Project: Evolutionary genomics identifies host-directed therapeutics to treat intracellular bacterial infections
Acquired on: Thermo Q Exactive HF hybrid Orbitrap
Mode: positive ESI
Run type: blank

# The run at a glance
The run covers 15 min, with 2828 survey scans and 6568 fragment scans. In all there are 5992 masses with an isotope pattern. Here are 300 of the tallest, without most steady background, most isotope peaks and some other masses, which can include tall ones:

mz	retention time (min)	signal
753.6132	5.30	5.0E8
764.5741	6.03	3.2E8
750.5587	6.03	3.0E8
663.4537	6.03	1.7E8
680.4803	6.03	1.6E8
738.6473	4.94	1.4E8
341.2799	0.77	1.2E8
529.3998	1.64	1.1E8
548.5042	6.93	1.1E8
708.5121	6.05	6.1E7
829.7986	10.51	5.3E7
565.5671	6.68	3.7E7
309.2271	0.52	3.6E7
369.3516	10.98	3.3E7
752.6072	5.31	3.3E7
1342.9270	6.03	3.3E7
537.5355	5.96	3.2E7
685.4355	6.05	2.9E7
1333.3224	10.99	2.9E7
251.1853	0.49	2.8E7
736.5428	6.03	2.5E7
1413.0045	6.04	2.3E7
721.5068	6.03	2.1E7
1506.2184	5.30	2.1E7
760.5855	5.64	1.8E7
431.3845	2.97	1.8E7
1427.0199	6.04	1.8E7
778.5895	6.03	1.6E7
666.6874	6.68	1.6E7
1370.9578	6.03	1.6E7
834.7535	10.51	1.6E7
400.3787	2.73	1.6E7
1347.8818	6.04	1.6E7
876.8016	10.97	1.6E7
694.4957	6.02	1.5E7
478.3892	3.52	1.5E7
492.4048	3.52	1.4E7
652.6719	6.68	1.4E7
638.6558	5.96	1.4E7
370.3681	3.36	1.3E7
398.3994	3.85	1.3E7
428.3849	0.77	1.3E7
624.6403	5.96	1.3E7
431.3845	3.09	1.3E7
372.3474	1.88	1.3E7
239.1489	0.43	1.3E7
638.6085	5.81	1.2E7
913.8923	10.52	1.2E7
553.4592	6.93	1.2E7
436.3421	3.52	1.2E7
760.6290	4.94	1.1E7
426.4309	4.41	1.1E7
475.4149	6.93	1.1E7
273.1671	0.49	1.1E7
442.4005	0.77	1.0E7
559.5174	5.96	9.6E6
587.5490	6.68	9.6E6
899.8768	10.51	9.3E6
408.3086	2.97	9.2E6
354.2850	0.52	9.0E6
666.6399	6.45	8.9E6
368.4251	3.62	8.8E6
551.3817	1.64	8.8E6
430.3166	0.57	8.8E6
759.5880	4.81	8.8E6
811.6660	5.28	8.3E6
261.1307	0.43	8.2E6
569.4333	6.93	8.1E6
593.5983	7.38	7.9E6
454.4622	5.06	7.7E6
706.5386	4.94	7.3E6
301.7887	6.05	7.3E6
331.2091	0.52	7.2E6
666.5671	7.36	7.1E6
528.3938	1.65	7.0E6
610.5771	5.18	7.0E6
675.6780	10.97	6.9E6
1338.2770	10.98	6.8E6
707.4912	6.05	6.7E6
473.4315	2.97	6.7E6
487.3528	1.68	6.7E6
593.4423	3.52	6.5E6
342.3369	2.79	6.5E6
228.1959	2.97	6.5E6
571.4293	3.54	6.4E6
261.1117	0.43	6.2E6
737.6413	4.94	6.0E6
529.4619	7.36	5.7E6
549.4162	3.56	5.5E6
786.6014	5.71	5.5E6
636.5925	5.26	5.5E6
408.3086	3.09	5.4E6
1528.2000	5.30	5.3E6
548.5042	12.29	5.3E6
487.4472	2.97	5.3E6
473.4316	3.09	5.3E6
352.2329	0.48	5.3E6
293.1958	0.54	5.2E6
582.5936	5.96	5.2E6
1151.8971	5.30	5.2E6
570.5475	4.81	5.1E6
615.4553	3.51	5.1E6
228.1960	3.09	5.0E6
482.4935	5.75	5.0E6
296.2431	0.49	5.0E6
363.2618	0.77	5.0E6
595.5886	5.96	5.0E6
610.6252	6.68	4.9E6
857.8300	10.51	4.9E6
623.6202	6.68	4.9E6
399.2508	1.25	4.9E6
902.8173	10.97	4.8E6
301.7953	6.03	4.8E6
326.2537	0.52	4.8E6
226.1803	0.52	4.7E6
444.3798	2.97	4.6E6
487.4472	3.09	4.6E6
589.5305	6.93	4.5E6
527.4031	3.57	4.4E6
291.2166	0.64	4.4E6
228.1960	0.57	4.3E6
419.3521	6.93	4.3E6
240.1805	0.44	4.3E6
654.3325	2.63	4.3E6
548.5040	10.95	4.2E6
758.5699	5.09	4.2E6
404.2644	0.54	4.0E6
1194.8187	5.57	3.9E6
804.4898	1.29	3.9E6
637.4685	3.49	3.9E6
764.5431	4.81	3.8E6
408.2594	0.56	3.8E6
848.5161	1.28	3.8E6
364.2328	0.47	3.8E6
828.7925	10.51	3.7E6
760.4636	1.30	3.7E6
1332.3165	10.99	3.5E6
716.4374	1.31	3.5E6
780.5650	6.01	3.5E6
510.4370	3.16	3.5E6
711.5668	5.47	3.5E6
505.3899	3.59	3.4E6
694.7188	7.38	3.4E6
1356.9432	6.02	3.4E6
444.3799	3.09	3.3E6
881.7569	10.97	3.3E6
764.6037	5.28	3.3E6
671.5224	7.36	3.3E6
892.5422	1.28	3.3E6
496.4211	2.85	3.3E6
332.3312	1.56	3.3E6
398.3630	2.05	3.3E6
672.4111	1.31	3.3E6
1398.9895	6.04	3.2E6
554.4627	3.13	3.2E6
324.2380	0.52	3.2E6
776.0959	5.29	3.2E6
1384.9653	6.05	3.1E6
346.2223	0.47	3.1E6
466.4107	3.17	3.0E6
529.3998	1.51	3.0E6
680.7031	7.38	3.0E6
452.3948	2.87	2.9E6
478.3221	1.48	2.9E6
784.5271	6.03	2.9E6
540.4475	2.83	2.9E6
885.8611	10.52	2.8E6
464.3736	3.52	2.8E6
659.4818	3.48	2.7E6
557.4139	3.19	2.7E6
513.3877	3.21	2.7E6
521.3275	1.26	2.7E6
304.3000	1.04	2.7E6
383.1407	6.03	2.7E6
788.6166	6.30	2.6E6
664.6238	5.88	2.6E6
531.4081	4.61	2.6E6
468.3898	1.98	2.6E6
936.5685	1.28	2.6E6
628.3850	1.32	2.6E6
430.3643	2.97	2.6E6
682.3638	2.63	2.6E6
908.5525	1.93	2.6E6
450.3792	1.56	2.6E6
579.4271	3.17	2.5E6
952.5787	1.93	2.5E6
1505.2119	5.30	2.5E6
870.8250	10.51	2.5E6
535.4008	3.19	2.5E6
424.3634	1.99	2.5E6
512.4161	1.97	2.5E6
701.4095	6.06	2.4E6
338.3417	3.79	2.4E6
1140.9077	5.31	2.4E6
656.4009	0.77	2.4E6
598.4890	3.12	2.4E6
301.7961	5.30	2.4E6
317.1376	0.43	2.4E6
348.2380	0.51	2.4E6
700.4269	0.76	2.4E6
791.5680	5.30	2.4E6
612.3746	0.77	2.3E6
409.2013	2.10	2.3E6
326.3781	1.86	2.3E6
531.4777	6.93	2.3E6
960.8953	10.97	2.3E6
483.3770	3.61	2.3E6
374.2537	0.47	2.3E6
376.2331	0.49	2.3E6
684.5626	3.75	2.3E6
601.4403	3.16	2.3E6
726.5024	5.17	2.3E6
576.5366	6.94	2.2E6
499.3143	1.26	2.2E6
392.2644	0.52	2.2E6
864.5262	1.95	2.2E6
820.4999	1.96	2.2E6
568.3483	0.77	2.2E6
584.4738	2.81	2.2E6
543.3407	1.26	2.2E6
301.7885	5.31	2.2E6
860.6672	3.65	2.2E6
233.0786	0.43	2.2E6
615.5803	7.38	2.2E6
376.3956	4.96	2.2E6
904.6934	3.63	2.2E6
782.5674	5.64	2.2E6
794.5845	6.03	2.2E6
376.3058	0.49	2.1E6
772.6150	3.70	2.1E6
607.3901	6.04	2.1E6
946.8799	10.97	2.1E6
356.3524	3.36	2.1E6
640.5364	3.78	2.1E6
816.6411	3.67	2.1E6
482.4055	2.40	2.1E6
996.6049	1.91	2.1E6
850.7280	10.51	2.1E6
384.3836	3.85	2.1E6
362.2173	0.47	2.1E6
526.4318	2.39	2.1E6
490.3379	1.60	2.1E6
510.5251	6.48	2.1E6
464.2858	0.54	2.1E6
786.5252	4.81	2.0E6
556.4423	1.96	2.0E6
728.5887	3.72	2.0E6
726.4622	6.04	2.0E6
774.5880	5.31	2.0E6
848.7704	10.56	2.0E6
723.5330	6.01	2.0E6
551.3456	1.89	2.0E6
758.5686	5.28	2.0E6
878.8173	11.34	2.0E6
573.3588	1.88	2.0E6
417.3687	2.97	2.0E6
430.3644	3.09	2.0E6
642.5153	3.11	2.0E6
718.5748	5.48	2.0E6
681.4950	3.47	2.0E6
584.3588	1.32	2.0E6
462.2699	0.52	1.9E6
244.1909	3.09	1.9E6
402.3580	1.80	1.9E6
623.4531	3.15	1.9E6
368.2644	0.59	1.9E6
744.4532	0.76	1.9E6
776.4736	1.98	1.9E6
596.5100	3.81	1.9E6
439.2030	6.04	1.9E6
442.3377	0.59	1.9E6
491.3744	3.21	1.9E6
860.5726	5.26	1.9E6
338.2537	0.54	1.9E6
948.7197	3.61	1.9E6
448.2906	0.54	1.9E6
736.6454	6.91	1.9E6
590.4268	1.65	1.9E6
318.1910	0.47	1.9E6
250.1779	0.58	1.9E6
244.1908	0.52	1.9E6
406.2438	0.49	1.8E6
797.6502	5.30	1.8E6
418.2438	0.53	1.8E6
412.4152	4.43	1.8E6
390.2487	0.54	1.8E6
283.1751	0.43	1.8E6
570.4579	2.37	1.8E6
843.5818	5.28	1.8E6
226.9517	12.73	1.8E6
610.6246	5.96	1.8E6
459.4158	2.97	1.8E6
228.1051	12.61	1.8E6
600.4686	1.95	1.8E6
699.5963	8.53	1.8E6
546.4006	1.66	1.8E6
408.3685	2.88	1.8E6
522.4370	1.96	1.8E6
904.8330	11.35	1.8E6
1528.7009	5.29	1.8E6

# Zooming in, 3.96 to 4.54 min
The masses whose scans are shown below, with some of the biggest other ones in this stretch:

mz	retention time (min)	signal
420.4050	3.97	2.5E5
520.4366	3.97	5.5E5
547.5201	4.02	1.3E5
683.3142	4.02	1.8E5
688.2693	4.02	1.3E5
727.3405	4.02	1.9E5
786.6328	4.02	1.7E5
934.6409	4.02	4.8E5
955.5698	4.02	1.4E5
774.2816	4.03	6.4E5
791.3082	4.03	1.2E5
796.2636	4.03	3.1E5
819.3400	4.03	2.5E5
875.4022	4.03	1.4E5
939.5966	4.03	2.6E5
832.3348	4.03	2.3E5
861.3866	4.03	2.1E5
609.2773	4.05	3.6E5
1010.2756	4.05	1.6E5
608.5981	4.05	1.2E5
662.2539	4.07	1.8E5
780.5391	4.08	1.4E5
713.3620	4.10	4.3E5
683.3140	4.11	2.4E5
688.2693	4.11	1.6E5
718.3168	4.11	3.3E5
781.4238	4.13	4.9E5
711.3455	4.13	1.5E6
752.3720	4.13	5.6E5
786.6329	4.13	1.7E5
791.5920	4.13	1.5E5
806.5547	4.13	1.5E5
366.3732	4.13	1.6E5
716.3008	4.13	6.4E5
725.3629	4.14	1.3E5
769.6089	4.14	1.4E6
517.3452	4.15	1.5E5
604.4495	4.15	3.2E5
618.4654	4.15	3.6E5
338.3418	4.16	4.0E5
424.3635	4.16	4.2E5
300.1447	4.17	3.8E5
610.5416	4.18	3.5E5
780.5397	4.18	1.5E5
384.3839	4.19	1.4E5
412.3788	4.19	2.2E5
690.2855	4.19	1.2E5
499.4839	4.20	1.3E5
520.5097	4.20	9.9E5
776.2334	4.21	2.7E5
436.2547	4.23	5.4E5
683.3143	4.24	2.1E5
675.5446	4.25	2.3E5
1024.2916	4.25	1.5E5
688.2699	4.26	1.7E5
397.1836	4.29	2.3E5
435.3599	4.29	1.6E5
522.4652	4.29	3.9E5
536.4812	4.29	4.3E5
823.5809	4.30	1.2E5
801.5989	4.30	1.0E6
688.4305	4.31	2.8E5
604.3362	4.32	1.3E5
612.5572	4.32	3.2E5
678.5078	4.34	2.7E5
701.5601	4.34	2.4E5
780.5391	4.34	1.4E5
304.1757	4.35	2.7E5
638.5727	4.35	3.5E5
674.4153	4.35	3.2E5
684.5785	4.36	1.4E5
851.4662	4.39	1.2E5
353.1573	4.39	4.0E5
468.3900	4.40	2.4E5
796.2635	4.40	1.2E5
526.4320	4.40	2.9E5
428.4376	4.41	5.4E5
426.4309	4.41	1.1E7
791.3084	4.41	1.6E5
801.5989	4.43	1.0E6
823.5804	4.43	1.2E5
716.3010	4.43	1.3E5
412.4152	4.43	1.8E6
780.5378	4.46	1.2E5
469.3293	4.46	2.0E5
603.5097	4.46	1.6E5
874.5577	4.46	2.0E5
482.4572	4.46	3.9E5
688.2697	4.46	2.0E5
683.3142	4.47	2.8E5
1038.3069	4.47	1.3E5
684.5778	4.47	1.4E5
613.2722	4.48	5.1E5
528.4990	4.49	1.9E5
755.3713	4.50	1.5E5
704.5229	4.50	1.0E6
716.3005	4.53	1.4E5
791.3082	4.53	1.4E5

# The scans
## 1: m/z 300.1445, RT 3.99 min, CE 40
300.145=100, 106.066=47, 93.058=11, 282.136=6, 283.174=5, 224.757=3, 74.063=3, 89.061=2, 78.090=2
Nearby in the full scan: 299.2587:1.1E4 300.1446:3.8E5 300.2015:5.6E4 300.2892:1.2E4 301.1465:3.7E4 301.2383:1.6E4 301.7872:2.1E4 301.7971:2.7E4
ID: Formula only (level 4): C14H21NO6, [M+H]+.
Peak assignments:
  89.061 C4H9O2+
  93.058 C6H7N+•
  106.066 C7H8N+
  282.136 C14H20NO5+ (loss of H2O)
  300.145 C14H22NO6+ precursor

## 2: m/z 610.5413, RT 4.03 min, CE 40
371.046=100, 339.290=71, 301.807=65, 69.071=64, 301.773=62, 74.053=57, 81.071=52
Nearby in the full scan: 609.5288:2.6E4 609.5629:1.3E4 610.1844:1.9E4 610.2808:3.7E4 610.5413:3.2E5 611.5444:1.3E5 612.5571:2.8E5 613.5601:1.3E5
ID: Ion formula probably C37H72NO5+. Much of the strong signal is not assigned to this ion.

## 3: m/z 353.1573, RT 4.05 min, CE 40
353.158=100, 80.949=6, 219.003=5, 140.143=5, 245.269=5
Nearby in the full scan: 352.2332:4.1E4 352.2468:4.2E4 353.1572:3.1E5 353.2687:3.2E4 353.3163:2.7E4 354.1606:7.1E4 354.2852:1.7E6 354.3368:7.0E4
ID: The ion is C16H26NaO7+. This ion alone may not settle the call.

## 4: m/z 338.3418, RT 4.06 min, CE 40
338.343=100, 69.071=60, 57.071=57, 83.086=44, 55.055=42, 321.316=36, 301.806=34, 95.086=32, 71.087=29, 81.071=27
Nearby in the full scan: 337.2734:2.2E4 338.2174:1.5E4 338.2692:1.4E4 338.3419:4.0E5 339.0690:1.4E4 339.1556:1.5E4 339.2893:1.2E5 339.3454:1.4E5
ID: The ion is C22H44NO+. Confidence 1.00.
Peak assignments:
  55.055 C4H7+
  57.071 C4H9+
  69.071 C5H9+
  71.087 C5H11+
  81.071 C6H9+
  83.086 C6H11+
  95.086 C7H11+
  338.343 C22H44NO+ precursor

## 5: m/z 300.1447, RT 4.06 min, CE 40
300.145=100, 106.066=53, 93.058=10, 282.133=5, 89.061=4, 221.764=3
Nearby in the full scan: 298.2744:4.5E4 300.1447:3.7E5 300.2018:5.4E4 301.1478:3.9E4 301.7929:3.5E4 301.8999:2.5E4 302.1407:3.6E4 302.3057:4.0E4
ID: Ranked ion formulas (unconfirmed): C14H22NO6+ 0.89. Top candidate: [M+H]+ of C14H21NO6. If C14H22NO6+: fragments: 106.066 C7H8N+, 89.061 C4H9O2+. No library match.

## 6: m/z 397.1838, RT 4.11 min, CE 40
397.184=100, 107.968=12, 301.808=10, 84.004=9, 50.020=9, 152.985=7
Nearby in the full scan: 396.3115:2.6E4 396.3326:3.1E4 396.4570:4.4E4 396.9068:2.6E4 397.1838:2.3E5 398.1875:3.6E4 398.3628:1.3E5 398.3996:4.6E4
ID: The ion is C18H30NaO8+. This ion alone may not settle the call.

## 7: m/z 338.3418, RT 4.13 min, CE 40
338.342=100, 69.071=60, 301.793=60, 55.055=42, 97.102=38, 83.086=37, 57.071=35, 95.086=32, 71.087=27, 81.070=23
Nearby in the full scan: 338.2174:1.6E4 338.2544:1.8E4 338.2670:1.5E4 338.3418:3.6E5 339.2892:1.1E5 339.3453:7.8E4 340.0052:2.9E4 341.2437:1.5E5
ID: The ion is C22H44NO+. Confidence 1.00.
Peak assignments:
  55.055 C4H7+
  57.071 C4H9+
  69.071 C5H9+
  71.087 C5H11+
  81.070 C6H9+
  83.086 C6H11+
  95.086 C7H11+
  97.102 C7H13+
  338.342 C22H44NO+ precursor

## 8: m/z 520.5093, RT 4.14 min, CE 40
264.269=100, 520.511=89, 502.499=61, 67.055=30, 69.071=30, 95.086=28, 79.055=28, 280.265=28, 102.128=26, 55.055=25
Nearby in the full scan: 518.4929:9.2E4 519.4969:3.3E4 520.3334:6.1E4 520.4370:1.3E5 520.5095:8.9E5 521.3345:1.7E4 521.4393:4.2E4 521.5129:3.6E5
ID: The fragments point to ceramide: Cer 18:1;O2/16:0, C34H67NO3, [M+H-H2O]+.
Peak assignments:
  55.055 C4H7+
  67.055 C5H7+
  69.071 C5H9+
  79.055 C6H7+
  95.086 C7H11+
  102.128 C6H16N+
  280.265 C18H34NO+
  520.511 C34H66NO2+ precursor

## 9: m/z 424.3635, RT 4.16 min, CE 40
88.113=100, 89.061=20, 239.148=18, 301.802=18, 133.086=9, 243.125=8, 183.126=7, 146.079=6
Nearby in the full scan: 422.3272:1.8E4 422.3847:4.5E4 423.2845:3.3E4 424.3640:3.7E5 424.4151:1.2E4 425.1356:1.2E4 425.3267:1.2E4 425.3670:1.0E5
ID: The ion is C22H50NO6+. Confidence 0.94. Class: Organooxygen compounds.

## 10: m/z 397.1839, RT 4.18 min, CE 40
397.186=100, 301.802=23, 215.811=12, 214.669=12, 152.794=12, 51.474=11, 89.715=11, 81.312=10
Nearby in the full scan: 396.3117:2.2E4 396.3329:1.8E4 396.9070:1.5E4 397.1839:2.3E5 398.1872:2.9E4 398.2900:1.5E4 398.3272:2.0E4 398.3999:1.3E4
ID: The ion is C18H30NaO8+. This ion alone may not settle the call.

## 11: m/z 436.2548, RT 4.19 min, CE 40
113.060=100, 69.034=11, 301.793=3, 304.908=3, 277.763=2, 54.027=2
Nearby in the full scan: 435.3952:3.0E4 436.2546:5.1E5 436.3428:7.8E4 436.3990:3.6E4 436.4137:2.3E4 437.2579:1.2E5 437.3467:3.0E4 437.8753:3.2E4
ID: [M+NH4]+ of C20H34O9; a weak lead is C=C(C)C(=O)OCCOCCOCCOCCOCCOCCOC(=O)C(=C)C or something close to it. Confidence 0.51. Class: Carboxylic acids and derivatives.
Peak assignments:
  69.034 C4H5O+
  113.060 C6H9O2+
Possible structures for C20H34O9 [M+NH4]+ (probability):
  C=C(C)C(=O)OCCOCCOCCOCCOCCOCCOC(=O)C(=C)C: 0.30
  not listed: 0.70

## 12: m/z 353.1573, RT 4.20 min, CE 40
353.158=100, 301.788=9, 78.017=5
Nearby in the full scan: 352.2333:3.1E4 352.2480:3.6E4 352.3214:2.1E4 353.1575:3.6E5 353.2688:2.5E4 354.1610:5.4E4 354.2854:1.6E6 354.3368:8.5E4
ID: The ion is C16H26NaO7+. This ion alone may not settle the call.

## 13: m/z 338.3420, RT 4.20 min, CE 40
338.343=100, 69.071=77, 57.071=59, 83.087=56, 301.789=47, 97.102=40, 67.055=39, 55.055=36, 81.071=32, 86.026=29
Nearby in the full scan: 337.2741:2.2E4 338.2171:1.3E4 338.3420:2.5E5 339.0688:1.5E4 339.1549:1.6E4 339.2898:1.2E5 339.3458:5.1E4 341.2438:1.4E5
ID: The ion is C22H44NO+. Confidence 1.00.
Peak assignments:
  55.055 C4H7+
  57.071 C4H9+
  67.055 C5H7+
  69.071 C5H9+
  81.071 C6H9+
  83.087 C6H11+
  97.102 C7H13+
  338.343 C22H44NO+ precursor

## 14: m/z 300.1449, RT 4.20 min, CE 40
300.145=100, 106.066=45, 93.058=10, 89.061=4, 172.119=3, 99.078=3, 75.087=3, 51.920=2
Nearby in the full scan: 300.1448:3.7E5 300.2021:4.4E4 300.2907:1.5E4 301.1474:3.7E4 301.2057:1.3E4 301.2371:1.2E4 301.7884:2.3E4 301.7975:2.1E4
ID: Small ions: 106.066 C7H8N+, 89.061 C4H9O2+. Ranked ion formulas (unconfirmed): C14H22NO6+ 0.48. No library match.

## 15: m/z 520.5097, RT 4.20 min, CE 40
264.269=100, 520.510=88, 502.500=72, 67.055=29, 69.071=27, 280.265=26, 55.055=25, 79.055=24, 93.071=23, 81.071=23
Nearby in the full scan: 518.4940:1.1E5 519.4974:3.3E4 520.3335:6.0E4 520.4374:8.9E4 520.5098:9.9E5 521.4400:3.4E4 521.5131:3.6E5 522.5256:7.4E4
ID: The fragments point to ceramide: Cer 18:1;O2/16:0, C34H67NO3, [M+H-H2O]+.
Peak assignments:
  55.055 C4H7+
  67.055 C5H7+
  69.071 C5H9+
  79.055 C6H7+
  81.071 C6H9+
  93.071 C7H9+
  280.265 C18H34NO+
  502.500 C34H64NO+ (loss of H2O)
  520.510 C34H66NO2+ precursor

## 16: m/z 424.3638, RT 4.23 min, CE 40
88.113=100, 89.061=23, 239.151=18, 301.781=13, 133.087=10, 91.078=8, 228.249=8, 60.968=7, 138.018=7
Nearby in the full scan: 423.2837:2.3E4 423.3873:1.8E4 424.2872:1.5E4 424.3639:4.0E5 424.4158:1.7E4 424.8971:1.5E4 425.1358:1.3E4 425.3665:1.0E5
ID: Ion formula probably C22H50NO6+. Confidence 0.89. Class: Organooxygen compounds.
Peak assignments:
  239.151 C10H23O6+

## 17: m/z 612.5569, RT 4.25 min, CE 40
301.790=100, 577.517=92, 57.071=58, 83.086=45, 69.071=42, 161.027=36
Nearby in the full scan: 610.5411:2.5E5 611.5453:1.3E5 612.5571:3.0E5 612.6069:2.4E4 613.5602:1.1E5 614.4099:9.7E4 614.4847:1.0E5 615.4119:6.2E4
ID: The ion is C37H74NO5+.

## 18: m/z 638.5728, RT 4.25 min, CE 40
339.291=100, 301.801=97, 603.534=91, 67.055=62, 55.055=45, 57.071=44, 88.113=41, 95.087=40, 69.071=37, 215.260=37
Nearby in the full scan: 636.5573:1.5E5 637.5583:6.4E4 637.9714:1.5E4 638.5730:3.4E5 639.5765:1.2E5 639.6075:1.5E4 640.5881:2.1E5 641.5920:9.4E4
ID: Ion formula probably C39H76NO5+. Confidence 0.85. Class: Glycerolipids.
Peak assignments:
  55.055 C4H7+
  57.071 C4H9+
  67.055 C5H7+
  69.071 C5H9+
  95.087 C7H11+
  339.291 C21H39O3+

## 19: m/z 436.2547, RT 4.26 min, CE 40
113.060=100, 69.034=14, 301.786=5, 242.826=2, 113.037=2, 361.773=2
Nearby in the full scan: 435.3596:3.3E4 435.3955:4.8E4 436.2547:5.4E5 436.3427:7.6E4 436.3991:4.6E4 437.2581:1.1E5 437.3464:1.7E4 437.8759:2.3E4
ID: C20H38NO9+; most likely C20H34O9 as [M+NH4]+. No structure assigned. Confidence 0.87.
Peak assignments:
  69.034 C4H5O+
  113.060 C6H9O2+
Possible structures for C20H34O9 [M+NH4]+ (probability):
  C=C(C)C(=O)OCCOCCOCCOCCOCCOCCOC(=O)C(=C)C: 0.57
  not listed: 0.43

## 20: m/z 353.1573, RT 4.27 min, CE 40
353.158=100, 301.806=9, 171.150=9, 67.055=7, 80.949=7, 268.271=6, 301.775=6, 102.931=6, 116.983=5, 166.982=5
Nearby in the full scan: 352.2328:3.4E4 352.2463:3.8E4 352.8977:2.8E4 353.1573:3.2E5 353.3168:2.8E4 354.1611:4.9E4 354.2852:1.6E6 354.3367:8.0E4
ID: The ion is C16H26NaO7+. This ion alone may not settle the call.

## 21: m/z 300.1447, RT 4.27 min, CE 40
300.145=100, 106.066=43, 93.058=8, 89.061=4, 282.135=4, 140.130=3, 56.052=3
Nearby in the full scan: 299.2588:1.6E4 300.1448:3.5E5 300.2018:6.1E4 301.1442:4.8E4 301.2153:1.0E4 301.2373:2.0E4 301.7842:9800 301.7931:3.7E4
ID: Formula only (level 4): C14H21NO6, [M+H]+.
Peak assignments:
  89.061 C4H9O2+
  93.058 C6H7N+•
  106.066 C7H8N+
  282.135 C14H20NO5+ (loss of H2O)
  300.145 C14H22NO6+ precursor

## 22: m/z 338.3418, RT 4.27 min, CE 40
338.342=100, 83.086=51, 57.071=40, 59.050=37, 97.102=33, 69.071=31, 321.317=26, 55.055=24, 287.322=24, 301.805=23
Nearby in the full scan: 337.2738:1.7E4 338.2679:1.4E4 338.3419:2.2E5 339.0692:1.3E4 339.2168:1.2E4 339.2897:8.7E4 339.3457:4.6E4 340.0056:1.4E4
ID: The ion is C22H44NO+. Confidence 1.00.
Peak assignments:
  55.055 C4H7+
  57.071 C4H9+
  59.050 C3H7O+
  69.071 C5H9+
  83.086 C6H11+
  97.102 C7H13+
  321.317 C22H41O+ (loss of NH3)
  338.342 C22H44NO+ precursor

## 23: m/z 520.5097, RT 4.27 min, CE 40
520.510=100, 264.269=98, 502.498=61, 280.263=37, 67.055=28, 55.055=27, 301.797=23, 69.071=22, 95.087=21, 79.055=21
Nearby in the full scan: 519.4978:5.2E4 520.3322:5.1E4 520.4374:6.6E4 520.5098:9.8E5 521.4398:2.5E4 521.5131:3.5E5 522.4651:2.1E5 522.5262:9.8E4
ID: The fragments point to ceramide: Cer 18:1;O2/16:0, C34H67NO3, [M+H-H2O]+.
Peak assignments:
  55.055 C4H7+
  67.055 C5H7+
  69.071 C5H9+
  79.055 C6H7+
  95.087 C7H11+
  264.269 C18H34N+
  520.510 C34H66NO2+ precursor

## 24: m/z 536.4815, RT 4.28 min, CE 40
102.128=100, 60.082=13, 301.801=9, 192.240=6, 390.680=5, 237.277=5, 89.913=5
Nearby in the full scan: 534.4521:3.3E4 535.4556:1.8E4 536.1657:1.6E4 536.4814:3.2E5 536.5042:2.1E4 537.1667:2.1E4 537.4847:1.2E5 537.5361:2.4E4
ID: Small ions: 102.128 C6H16N+. Ranked ion formulas (unconfirmed): C37H62NO+ 0.10. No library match.

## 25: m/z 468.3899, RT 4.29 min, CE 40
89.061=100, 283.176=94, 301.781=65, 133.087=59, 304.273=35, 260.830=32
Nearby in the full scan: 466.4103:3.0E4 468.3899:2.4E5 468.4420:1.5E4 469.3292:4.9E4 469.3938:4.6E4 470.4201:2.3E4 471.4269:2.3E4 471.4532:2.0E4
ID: C24H54NO7+; most likely C24H50O7 as [M+NH4]+. No structure assigned. Confidence 0.73. Class: Organooxygen compounds.
Peak assignments:
  283.176 C12H27O7+
Possible structures for C24H50O7 [M+NH4]+ (probability):
  Hexaethylene glycol monododecyl ether, CCCCCCCCCCCCOCCOCCOCCOCCOCCOCCO: 0.14
  CCCCCCCCCCC(C)OCCOCCOCCOCCOCCOCCO (in silico): 0.10
  CC(C)CC(C)CC(CC(C)C)OCCOCCOCCOCCOCCOCCO: 0.05
  not listed: 0.71

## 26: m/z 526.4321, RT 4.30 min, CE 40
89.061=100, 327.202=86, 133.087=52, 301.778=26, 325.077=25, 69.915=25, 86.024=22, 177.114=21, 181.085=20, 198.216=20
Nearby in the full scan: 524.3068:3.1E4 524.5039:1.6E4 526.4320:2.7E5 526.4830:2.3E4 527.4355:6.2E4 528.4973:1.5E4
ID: Ion formula probably C27H60NO8+.

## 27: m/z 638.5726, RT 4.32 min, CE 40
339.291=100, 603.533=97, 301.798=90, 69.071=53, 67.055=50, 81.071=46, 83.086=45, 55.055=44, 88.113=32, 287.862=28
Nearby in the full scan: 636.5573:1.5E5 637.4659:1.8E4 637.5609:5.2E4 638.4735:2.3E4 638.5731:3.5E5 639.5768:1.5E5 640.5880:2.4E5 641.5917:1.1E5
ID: The ion is C39H76NO5+. Confidence 0.99. Class: Glycerolipids.
Peak assignments:
  55.055 C4H7+
  67.055 C5H7+
  69.071 C5H9+
  81.071 C6H9+
  83.086 C6H11+
  339.291 C21H39O3+

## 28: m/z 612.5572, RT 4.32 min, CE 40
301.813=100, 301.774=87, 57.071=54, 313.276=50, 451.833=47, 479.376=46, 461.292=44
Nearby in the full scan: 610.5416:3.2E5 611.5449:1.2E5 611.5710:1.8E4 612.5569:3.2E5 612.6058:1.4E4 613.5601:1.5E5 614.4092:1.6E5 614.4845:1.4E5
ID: Ion formula probably C37H74NO5+. A better scan would help confirm this. Much of the strong signal is not assigned to this ion.

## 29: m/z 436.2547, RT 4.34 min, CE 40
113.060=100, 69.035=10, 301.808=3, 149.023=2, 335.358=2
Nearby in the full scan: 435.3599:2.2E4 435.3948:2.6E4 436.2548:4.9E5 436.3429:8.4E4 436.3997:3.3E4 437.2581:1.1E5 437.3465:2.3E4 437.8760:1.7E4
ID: [M+NH4]+ of C20H34O9; best candidate, uncertain: C=C(C)C(=O)OCCOCCOCCOCCOCCOCCOC(=O)C(=C)C. Confidence 0.68. Class: Carboxylic acids and derivatives.
Peak assignments:
  69.035 C4H5O+
  113.060 C6H9O2+
Possible structures for C20H34O9 [M+NH4]+ (probability):
  C=C(C)C(=O)OCCOCCOCCOCCOCCOCCOC(=O)C(=C)C: 0.68
  not listed: 0.32

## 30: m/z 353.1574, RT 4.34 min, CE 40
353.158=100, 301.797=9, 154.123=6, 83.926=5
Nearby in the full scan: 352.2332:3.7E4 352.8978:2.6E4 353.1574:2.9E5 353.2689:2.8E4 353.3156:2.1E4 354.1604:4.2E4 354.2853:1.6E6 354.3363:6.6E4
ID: The ion is C16H26NaO7+. This ion alone may not settle the call.

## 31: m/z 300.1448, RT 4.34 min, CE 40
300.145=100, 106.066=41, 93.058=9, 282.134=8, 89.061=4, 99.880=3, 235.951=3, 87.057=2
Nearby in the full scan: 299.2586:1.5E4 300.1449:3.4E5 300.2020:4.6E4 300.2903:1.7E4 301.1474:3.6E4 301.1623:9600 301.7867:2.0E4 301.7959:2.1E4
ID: Ranked ion formulas (unconfirmed): C14H22NO6+ 0.81. Top candidate: [M+H]+ of C14H21NO6. If C14H22NO6+: peaks explained: 106.066 C7H8N+, 89.061 C4H9O2+. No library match.

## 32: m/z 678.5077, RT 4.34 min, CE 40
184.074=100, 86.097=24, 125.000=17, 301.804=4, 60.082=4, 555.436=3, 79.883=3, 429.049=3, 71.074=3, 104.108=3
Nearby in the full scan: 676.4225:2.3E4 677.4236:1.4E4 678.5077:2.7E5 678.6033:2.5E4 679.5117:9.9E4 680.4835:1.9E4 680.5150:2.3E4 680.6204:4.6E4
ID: PC 28:0, C36H72NO8P, [M+H]+; phosphatidylcholine by its class-specific fragments.
Peak assignments:
  86.097 C5H12N+
  125.000 C2H6O4P+
  184.074 C5H15NO4P+

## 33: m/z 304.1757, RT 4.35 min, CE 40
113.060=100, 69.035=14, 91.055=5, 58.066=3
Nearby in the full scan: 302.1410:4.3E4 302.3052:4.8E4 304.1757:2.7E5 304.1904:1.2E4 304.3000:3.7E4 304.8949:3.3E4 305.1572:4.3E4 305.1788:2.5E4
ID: [M+NH4]+ of C14H22O6, probably C=C(C)C(=O)OCCOCCOCCOC(=O)C(=C)C. Confidence 0.75. Class: Carboxylic acids and derivatives.
Peak assignments:
  69.035 C4H5O+ (piece *C(=O)C(=C)C)
  91.055 C7H7+
  113.060 C6H9O2+ (piece *CCOC(=O)C(=C)C)
Possible structures for C14H22O6 [M+NH4]+ (probability):
  C=C(C)C(=O)OCCOCCOCCOC(=O)C(=C)C: 0.75
  not listed: 0.25

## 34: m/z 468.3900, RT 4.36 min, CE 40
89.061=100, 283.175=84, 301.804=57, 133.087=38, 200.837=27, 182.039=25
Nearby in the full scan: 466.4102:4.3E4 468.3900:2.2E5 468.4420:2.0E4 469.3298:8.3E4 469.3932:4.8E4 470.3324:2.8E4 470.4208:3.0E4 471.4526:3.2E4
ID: Ion formula probably C24H54NO7+. A better scan would help confirm this.

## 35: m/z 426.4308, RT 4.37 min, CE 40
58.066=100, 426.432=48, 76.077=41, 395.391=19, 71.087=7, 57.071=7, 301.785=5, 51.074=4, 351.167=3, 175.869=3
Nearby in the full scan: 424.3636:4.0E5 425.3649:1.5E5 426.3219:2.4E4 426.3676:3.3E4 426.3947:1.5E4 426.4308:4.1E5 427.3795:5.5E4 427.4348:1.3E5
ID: C27H56NO2+; most likely C27H55NO2 as [M+H]+. No structure assigned. Confidence 0.98. Class: Fatty Acyls.
Peak assignments:
  57.071 C4H9+
  58.066 C3H8N+
  71.087 C5H11+
  76.077 C3H10NO+
  395.391 C26H51O2+ (loss of CH5N)
  426.432 C27H56NO2+ precursor

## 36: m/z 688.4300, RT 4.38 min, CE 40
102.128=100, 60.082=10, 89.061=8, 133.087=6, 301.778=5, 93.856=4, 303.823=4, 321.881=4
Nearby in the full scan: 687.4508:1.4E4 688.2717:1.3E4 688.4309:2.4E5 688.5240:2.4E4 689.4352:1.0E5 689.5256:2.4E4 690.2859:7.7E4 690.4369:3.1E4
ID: Ranked ion formulas (unconfirmed): C32H66NO12S+ 0.55. If C32H66NO12S+: peaks explained: 133.087 C6H13O3+, 89.061 C4H9O2+. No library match.

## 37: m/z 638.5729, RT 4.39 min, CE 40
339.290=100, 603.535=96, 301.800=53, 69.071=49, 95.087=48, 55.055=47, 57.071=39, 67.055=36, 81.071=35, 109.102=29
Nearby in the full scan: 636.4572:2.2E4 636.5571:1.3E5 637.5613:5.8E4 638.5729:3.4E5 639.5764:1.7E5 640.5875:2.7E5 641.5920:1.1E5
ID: The ion is C39H76NO5+. Confidence 0.99.
Peak assignments:
  55.055 C4H7+
  57.071 C4H9+
  67.055 C5H7+
  69.071 C5H9+
  81.071 C6H9+
  95.087 C7H11+
  109.102 C8H13+

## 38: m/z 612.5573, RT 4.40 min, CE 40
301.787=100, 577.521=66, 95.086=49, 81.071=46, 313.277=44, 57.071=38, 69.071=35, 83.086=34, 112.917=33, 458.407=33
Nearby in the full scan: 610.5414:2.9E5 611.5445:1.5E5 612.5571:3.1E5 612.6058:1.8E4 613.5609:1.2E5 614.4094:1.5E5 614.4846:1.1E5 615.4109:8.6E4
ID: Ion formula probably C37H74NO5+. Confidence 0.83.
Peak assignments:
  57.071 C4H9+
  69.071 C5H9+
  81.071 C6H9+
  83.086 C6H11+
  95.086 C7H11+
  577.521 C37H69O4+ (loss of H2O + NH3)

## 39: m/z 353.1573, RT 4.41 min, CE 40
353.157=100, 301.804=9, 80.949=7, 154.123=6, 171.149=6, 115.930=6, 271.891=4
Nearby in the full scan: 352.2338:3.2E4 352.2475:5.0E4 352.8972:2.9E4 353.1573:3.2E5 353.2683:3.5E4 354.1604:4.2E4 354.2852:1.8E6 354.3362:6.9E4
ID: The ion is C16H26NaO7+. This ion alone may not settle the call.

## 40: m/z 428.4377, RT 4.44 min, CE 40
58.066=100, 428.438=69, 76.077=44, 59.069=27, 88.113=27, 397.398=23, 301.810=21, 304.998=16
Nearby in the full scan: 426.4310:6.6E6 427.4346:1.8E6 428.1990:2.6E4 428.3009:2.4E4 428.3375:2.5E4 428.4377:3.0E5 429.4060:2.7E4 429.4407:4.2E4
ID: Ion formula probably C27H56NO2+. The selected precursor is its M+2 isotope peak. Confidence 0.52.

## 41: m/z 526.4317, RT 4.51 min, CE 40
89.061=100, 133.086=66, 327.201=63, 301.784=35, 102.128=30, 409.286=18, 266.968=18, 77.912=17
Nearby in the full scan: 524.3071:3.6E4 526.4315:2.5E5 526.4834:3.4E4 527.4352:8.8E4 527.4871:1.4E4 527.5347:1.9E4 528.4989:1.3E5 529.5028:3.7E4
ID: The ion is C27H60NO8+. A better scan would help confirm this. Confidence 0.92.

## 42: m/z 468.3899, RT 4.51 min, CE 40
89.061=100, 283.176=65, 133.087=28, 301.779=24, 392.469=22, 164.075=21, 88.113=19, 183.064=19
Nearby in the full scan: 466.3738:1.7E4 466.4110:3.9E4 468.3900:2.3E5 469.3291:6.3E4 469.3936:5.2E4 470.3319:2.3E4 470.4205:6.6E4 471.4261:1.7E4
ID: Ion formula probably C24H54NO7+. A better scan would help confirm this.

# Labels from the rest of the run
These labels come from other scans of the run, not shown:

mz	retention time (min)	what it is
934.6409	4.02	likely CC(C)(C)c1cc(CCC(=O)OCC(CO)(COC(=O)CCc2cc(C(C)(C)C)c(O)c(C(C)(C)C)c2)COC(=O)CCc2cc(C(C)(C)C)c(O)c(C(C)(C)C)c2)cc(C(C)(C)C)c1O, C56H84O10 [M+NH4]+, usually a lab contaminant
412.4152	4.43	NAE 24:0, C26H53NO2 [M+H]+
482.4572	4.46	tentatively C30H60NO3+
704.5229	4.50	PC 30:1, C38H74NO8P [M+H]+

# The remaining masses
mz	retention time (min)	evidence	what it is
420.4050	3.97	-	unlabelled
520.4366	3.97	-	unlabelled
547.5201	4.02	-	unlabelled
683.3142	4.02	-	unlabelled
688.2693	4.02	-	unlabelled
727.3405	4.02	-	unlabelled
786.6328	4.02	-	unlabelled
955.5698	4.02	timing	probably [M+K]+ of the molecule that gives 934.6409 (C56H84O10), usually a lab contaminant
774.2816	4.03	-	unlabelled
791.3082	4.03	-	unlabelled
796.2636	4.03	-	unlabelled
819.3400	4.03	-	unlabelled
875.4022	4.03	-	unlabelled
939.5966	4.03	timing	probably [M+Na]+ of the molecule that gives 934.6409 (C56H84O10), usually a lab contaminant
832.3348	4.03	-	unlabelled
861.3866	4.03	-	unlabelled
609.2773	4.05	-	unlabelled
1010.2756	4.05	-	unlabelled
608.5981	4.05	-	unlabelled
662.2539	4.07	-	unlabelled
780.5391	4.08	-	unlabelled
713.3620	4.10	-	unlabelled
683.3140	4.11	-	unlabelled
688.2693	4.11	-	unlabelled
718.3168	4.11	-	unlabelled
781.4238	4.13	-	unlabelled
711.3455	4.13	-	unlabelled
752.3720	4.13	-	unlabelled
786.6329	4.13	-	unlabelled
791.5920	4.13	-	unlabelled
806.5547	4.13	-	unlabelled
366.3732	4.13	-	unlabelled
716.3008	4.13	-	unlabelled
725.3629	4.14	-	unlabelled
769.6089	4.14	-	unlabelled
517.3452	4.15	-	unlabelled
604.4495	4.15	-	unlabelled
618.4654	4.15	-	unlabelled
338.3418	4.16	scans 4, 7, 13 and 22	C22H44NO+
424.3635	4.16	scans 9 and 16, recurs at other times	C22H50NO6+ (perhaps background, or a peak's tail)
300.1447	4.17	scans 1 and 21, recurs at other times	probably C14H21NO6 [M+H]+ (perhaps background, or a peak's tail)
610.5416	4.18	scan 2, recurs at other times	tentatively C37H72NO5+ (the spectrum may be mixed) (perhaps background, or a peak's tail)
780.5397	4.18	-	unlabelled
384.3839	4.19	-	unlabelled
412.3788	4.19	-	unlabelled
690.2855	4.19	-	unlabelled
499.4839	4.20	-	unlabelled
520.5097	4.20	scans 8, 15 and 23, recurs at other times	Cer 18:1;O2/16:0, C34H67NO3 [M+H-H2O]+ (perhaps background, or a peak's tail)
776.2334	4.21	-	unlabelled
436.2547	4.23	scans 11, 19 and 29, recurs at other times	tentatively C=C(C)C(=O)OCCOCCOCCOCCOCCOCCOC(=O)C(=C)C or an isomer, C20H34O9 [M+NH4]+, usually a lab contaminant (perhaps background, or a peak's tail)
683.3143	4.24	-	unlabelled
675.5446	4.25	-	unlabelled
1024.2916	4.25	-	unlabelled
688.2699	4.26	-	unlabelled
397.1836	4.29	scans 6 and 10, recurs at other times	probably C18H30NaO8+ (perhaps background, or a peak's tail)
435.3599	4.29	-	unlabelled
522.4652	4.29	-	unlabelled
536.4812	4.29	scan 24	unlabelled
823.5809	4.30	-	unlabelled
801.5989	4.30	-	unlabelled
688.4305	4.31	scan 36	unlabelled
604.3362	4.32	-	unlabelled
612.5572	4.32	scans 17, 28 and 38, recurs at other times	probably C37H74NO5+ (perhaps background, or a peak's tail)
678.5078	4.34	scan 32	PC 28:0, C36H72NO8P [M+H]+
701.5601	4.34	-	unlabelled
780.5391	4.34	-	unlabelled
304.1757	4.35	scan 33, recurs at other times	likely C=C(C)C(=O)OCCOCCOCCOC(=O)C(=C)C, C14H22O6 [M+NH4]+, usually a lab contaminant (perhaps background, or a peak's tail)
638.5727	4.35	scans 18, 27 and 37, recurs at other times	tentatively C39H76NO5+ (perhaps background, or a peak's tail)
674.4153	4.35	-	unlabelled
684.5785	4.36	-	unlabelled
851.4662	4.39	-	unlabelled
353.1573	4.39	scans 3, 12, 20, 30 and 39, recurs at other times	probably C16H26NaO7+ (perhaps background, or a peak's tail)
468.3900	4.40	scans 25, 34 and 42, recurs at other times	probably C24H50O7 [M+NH4]+ (perhaps background, or a peak's tail)
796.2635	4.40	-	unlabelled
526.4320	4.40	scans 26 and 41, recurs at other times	tentatively C27H60NO8+ (perhaps background, or a peak's tail)
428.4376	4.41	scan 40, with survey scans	probably an isotope peak of 426.4309
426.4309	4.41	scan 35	probably C27H55NO2 [M+H]+
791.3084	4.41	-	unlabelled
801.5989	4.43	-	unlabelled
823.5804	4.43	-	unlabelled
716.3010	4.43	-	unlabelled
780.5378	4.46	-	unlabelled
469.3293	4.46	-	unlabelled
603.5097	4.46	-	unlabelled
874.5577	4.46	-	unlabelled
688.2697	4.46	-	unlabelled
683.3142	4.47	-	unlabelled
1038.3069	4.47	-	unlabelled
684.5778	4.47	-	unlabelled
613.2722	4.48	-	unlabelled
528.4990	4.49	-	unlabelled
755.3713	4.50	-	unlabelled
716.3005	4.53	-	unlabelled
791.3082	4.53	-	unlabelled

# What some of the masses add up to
- At 4.02 min, 3 masses probably come from one molecule, likely CC(C)(C)c1cc(CCC(=O)OCC(CO)(COC(=O)CCc2cc(C(C)(C)C)c(O)c(C(C)(C)C)c2)COC(=O)CCc2cc(C(C)(C)C)c(O)c(C(C)(C)C)c2)cc(C(C)(C)C)c1O (C56H84O10), usually a lab contaminant: 934.6409 [M+NH4]+, 939.5966 [M+Na]+ and 955.5698 [M+K]+.